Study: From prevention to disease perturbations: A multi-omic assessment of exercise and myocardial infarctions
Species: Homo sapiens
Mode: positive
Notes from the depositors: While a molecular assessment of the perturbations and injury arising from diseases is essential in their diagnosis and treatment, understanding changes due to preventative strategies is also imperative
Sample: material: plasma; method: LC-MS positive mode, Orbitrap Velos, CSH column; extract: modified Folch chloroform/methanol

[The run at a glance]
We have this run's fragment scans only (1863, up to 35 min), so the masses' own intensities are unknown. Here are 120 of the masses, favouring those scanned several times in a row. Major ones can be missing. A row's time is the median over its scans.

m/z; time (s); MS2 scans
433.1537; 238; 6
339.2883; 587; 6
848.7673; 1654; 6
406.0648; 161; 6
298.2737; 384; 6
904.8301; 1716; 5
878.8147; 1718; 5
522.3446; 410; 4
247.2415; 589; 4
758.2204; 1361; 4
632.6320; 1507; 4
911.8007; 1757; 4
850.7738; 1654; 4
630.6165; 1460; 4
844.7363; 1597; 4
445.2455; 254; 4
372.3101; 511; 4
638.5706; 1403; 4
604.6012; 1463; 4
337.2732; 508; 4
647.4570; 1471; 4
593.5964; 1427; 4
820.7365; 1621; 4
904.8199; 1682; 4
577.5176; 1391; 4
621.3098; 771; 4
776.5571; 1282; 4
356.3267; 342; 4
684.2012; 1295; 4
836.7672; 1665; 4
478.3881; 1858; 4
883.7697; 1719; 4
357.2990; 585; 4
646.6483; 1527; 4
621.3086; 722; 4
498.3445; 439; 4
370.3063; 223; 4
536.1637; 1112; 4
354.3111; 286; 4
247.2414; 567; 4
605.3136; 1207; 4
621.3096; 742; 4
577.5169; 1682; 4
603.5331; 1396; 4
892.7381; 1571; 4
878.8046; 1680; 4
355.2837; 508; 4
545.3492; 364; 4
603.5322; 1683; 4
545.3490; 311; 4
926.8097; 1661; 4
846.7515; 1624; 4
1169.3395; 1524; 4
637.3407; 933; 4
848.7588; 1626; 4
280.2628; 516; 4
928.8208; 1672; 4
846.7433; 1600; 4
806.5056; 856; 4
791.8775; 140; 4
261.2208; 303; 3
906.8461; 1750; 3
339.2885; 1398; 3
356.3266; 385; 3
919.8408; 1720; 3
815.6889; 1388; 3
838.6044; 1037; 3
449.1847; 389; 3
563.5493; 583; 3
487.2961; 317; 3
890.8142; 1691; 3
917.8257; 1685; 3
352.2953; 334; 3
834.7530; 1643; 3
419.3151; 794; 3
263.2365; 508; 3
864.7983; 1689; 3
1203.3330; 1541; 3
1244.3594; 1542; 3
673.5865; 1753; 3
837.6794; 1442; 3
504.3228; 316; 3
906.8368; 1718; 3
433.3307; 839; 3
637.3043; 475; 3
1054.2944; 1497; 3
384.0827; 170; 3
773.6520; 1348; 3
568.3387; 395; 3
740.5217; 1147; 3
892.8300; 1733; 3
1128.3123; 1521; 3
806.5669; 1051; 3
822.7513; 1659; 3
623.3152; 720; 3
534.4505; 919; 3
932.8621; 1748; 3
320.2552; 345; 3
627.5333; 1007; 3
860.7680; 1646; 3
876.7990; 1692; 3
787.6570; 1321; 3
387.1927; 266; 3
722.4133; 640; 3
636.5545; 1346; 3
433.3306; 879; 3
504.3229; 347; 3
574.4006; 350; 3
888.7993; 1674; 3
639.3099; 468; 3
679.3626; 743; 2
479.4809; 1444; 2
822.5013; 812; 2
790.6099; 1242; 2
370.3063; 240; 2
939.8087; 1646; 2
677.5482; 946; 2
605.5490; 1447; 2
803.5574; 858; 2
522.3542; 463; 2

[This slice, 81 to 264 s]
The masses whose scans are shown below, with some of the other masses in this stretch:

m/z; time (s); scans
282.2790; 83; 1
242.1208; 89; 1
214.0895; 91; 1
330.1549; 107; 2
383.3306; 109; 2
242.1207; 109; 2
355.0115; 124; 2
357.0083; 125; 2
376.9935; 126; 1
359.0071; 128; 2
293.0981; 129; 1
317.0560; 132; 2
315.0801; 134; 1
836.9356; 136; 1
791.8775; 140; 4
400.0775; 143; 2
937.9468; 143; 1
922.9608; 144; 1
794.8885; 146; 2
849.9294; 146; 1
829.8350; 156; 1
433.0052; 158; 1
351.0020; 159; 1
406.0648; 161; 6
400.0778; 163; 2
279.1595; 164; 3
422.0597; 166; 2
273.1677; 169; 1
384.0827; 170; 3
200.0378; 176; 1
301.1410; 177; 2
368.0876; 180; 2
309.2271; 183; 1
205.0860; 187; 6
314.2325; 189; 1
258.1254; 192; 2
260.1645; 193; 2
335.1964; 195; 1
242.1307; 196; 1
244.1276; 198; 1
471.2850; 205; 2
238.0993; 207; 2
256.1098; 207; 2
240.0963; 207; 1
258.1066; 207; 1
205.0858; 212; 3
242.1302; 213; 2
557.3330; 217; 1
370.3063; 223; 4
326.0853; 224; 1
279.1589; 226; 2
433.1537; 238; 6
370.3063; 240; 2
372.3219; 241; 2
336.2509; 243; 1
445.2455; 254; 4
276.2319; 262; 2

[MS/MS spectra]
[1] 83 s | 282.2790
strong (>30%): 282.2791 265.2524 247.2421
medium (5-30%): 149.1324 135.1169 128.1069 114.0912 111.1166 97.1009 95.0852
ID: A weak lead: FA 18:1 amide, C18H35NO, [M+H]+.
Annotated peaks: m/z 95.0852 C7H11+; m/z 97.1009 C7H13+; m/z 111.1166 C8H15+; m/z 114.0912 C6H12NO+; m/z 128.1069 C7H14NO+; m/z 135.1169 C10H15+; m/z 149.1324 C11H17+; m/z 247.2421 C18H31+; m/z 265.2524 C18H33O+; m/z 282.2791 precursor

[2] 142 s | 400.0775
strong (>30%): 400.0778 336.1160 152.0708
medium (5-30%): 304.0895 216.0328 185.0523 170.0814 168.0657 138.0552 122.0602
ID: Likely COc1ccnc(CS(=O)(=O)c2nc3ccc(OC(F)F)cc3[nH]2)c1OC (C16H15F2N3O5S, [M+H]+). Class: Benzimidazoles.
Ranked candidates for C16H15F2N3O5S [M+H]+: COc1ccnc(CS(=O)(=O)c2nc3ccc(OC(F)F)cc3[nH]2)c1OC: 80%; none of these: 20%
Annotated peaks: m/z 185.0523 C8H7F2N2O+ (*c1nc2ccc(OC(F)F)cc2[nH]1); m/z 304.0895 C15H12F2N3O2+; m/z 336.1160 C16H16F2N3O3+; m/z 400.0778 precursor

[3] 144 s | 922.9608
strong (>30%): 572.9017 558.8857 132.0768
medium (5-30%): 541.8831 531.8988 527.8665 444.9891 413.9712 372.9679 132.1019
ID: By mass alone: 132.1019 C6H14NO2+. No confident formula. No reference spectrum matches.

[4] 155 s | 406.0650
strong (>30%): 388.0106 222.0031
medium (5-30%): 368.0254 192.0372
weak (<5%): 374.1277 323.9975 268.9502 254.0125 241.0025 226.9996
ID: Composition C16H15F2N3NaO4S+; not identified further. A better scan would help confirm this.

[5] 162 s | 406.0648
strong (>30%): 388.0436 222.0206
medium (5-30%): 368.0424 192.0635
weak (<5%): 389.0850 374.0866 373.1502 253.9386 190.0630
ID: Composition C16H15F2N3NaO4S+; not identified further. Class: Benzimidazoles. A better scan would help confirm this.

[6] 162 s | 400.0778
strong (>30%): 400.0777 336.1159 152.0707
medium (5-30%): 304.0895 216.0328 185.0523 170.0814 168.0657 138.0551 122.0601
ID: Likely COc1ccnc(CS(=O)(=O)c2nc3ccc(OC(F)F)cc3[nH]2)c1OC (C16H15F2N3O5S, [M+H]+). Class: Benzimidazoles.
Ranked candidates for C16H15F2N3O5S [M+H]+: COc1ccnc(CS(=O)(=O)c2nc3ccc(OC(F)F)cc3[nH]2)c1OC: 80%; none of these: 20%
Annotated peaks: m/z 122.0601 C7H8NO+; m/z 185.0523 C8H7F2N2O+ (*c1nc2ccc(OC(F)F)cc2[nH]1); m/z 304.0895 C15H12F2N3O2+; m/z 336.1159 C16H16F2N3O3+; m/z 400.0777 precursor

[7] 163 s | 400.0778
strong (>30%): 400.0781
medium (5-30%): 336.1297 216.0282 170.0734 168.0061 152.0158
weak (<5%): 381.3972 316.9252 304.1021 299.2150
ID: Composition C16H16F2N3O5S+; not identified further. Class: Benzimidazoles. A better scan would help confirm this.
Annotated peaks: m/z 168.0061 C7H4O5+•; m/z 400.0781 precursor

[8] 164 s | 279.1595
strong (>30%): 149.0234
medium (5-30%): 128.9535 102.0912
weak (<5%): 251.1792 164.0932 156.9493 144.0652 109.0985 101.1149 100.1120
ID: Best ion formula, uncertain: C16H23O4+. A better scan would help confirm this.
Ranked candidates for C16H22O4 [M+H]+: Dibutyl phthalate, CCCCOC(=O)c1ccccc1C(=O)OCCCC: 20%; Octyl hydrogen phthalate, CCCCCCCCOC(=O)c1ccccc1C(=O)O: 3%; Diisobutyl phthalate, CC(C)COC(=O)c1ccccc1C(=O)OCC(C)C: 3%; none of these: 74%
Annotated peaks: m/z 149.0234 C8H5O3+

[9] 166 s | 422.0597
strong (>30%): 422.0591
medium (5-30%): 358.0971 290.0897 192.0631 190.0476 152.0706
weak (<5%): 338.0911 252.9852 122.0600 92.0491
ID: Elutes with scan 6, and together they fit one molecule, C16H15F2N3O5S, as [M+H]+ there and [M+Na]+ here. So this ion is probably C16H15F2N3NaO5S+.
Annotated peaks: m/z 92.0491 C6H6N+; m/z 122.0600 C7H8NO+; m/z 152.0706 C8H10NO2+; m/z 290.0897 C15H13N3NaO2+; m/z 358.0971 C16H15F2N3NaO3+; m/z 422.0591 precursor

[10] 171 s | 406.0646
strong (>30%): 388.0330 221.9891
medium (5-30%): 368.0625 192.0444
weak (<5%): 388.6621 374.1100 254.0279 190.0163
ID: Composition C16H15F2N3NaO4S+; not identified further. Class: Benzimidazoles. A better scan would help confirm this.

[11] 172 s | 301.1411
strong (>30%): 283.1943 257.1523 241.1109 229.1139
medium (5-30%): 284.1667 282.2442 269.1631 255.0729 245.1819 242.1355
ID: Composition C16H22NaO4+; not identified further. Another ion of the same compound would help confirm this.

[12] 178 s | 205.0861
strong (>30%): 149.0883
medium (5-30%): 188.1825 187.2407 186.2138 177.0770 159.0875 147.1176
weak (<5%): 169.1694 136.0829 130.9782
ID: Best ion formula, uncertain: C12H13O3+. A better scan would help confirm this. Much of the strong signal is not assigned to this ion.

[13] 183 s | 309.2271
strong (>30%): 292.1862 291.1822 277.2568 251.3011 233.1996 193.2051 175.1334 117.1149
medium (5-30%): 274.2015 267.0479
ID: Best ion formula, uncertain: C15H33O6+. A better scan would help confirm this. Much of the strong signal is not assigned to this ion.

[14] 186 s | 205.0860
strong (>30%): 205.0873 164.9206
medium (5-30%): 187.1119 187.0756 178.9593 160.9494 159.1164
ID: Reads as inorganic or metal-containing ion.

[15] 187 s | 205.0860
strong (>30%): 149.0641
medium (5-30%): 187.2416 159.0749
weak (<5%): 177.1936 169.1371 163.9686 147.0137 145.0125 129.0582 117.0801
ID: Best ion formula, uncertain: C12H13O3+. A better scan would help confirm this. Much of the strong signal is not assigned to this ion.

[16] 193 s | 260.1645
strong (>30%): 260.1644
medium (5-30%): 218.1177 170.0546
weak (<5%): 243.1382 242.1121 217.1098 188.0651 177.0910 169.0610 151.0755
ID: Composition C16H22NO2+; not identified further. A better scan would help confirm this.

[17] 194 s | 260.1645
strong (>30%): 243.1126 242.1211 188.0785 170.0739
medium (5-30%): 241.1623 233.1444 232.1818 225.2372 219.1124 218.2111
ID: Best ion formula, uncertain: C16H22NO2+. A better scan would help confirm this. Much of the strong signal is not assigned to this ion.

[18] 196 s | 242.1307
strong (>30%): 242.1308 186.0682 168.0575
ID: Likely threo-Dihydrobupropion, CC(NC(C)(C)C)C(O)c1cccc(Cl)c1 (C13H20ClNO, [M+H]+). Class: Benzene and substituted derivatives.
Ranked candidates for C13H20ClNO [M+H]+: threo-Dihydrobupropion, CC(NC(C)(C)C)C(O)c1cccc(Cl)c1: 74%; 2-[tert-butyl(methyl)amino]-1-(2-chlorophenyl)ethanol, CN(CC(O)c1ccccc1Cl)C(C)(C)C (in silico): 3%; none of these: 23%
Annotated peaks: m/z 168.0575 C9H11ClN+; m/z 186.0682 C9H13ClNO+ (*NC(C)C(O)c1cccc(Cl)c1); m/z 242.1308 precursor

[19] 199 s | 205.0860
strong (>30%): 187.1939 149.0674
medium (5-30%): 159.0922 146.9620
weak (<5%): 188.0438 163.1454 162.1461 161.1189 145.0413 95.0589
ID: Best ion formula, uncertain: C12H13O3+. A better scan would help confirm this. Much of the strong signal is not assigned to this ion.

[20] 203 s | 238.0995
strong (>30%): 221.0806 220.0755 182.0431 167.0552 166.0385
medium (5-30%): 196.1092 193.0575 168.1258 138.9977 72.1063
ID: Best ion formula, uncertain: C13H17ClNO+. Another ion of the same compound would help confirm this. Much of the strong signal is not assigned to this ion.

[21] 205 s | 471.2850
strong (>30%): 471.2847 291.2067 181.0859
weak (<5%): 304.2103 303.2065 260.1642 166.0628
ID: Best ion formula, uncertain: C27H39N2O5+. Class: Benzene and substituted derivatives.
Annotated peaks: m/z 181.0859 C10H13O3+; m/z 291.2067 C17H27N2O2+; m/z 303.2065 C18H27N2O2+; m/z 471.2847 precursor

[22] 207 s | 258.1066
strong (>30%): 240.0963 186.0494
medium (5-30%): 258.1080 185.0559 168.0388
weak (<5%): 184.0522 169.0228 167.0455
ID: Best ion formula, uncertain: C13H19ClNO2+. The selected precursor is its M+2 isotope peak.

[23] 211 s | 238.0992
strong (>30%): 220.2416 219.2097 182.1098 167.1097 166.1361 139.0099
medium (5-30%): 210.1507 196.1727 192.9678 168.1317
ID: Best ion formula, uncertain: C13H17ClNO+. Another ion of the same compound would help confirm this. Much of the strong signal is not assigned to this ion.

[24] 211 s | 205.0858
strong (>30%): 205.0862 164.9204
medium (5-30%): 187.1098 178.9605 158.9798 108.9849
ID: Best ion formula, uncertain: C12H13O3+. A better scan would help confirm this.

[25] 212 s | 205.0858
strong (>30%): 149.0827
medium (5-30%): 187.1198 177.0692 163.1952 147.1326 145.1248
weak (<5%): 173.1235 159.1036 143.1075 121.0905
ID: Best ion formula, uncertain: C12H13O3+. A better scan would help confirm this. Much of the strong signal is not assigned to this ion.

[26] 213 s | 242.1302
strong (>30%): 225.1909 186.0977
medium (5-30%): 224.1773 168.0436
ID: Composition C13H21ClNO+; not identified further. A better scan would help confirm this. Much of the strong signal is not assigned to this ion.

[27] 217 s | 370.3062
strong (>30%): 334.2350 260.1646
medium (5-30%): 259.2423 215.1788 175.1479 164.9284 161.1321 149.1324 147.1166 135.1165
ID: By mass alone: 161.1321 C12H17+, 149.1324 C11H17+, 147.1166 C11H15+, 135.1165 C10H15+. No confident formula. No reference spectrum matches.

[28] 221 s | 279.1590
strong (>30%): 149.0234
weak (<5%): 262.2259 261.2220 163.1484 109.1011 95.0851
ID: Likely formula C16H22O4 ([M+H]+, ion C16H23O4+). Class: Benzene and substituted derivatives.
Annotated peaks: m/z 149.0234 C8H5O3+

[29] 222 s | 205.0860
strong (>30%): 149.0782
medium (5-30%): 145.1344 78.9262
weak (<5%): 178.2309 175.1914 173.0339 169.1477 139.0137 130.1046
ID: Best ion formula, uncertain: C12H13O3+. A better scan would help confirm this. Much of the strong signal is not assigned to this ion.

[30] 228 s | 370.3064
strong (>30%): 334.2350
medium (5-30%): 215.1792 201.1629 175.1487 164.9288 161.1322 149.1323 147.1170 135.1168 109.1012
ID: By mass alone: 161.1322 C12H17+, 149.1323 C11H17+, 147.1170 C11H15+, 135.1168 C10H15+, 109.1012 C8H13+. No confident formula. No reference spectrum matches.

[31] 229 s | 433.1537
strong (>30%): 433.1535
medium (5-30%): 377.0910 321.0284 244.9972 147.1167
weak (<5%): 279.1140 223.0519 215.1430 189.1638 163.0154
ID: Neutral losses: C4H8 to 377.0910. By mass alone: 147.1167 C11H15+. No confident formula. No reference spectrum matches.

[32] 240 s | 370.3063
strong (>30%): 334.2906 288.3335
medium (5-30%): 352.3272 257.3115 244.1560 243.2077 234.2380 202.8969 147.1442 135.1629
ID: No confident formula. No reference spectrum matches.

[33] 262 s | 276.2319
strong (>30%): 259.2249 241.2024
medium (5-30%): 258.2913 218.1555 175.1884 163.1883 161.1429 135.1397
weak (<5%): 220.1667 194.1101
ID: Composition C18H30NO+; not identified further. A better scan would help confirm this. Much of the strong signal is not assigned to this ion.

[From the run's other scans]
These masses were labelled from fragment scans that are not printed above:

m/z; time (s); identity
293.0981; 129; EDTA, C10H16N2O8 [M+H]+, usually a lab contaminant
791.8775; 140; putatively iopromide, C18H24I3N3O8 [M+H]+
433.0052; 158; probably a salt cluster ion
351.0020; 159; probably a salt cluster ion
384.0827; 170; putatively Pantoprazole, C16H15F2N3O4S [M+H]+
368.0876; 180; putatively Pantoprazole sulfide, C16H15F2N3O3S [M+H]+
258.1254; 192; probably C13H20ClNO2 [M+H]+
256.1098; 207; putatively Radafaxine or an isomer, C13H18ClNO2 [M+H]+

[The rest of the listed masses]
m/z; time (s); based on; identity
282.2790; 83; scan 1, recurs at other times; tentatively FA 18:1 amide, C18H35NO [M+H]+, usually a lab contaminant (perhaps background, or a peak's tail)
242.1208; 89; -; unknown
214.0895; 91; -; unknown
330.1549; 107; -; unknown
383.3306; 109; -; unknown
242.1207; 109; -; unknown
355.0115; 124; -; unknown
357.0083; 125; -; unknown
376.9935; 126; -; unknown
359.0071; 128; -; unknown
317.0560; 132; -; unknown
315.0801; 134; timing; probably [M+Na]+ of the molecule that gives 293.0981 (EDTA), usually a lab contaminant
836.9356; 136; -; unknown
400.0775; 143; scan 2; likely COc1ccnc(CS(=O)(=O)c2nc3ccc(OC(F)F)cc3[nH]2)c1OC, C16H15F2N3O5S [M+H]+
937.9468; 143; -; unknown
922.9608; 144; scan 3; unknown
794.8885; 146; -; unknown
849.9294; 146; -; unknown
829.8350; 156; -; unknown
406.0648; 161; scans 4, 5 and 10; probably C16H15F2N3NaO4S+
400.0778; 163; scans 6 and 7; likely COc1ccnc(CS(=O)(=O)c2nc3ccc(OC(F)F)cc3[nH]2)c1OC, C16H15F2N3O5S [M+H]+
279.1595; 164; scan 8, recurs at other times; tentatively C16H23O4+ (perhaps background, or a peak's tail)
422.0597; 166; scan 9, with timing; probably [M+Na]+ of the molecule that gives 400.0778 (C16H15F2N3O5S)
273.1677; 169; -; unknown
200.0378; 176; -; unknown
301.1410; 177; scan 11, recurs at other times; probably C16H22NaO4+ (perhaps background, or a peak's tail)
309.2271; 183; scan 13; tentatively C15H33O6+ (the spectrum may be mixed)
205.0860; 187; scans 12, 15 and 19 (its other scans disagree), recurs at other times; tentatively C12H13O3+ (the spectrum may be mixed) (perhaps background, or a peak's tail)
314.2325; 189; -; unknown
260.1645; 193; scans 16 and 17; probably C16H22NO2+
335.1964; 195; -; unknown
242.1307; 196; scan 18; likely threo-Dihydrobupropion, C13H20ClNO [M+H]+
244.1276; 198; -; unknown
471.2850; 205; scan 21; tentatively C27H39N2O5+
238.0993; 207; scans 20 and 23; tentatively C13H17ClNO+ (the spectrum may be mixed)
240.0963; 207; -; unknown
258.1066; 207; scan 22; perhaps an isotope peak of C13H19ClNO2+
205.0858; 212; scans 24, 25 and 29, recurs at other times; tentatively C12H13O3+ (perhaps background, or a peak's tail)
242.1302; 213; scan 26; probably C13H21ClNO+ (the spectrum may be mixed)
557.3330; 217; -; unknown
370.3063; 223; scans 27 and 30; unknown
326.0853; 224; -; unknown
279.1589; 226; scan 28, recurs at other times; probably C16H22O4 [M+H]+ (perhaps background, or a peak's tail)
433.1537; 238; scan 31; unknown
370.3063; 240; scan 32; unknown
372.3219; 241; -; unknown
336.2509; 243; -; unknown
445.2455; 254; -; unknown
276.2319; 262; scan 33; probably C18H30NO+ (the spectrum may be mixed)

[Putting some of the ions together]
- At 129 s, 2 masses probably come from one molecule, EDTA (C10H16N2O8), usually a lab contaminant: 293.0981 [M+H]+ and 315.0801 [M+Na]+.
- At 163 s, 2 masses probably come from one molecule, likely COc1ccnc(CS(=O)(=O)c2nc3ccc(OC(F)F)cc3[nH]2)c1OC (C16H15F2N3O5S): 400.0778 [M+H]+ and 422.0597 [M+Na]+.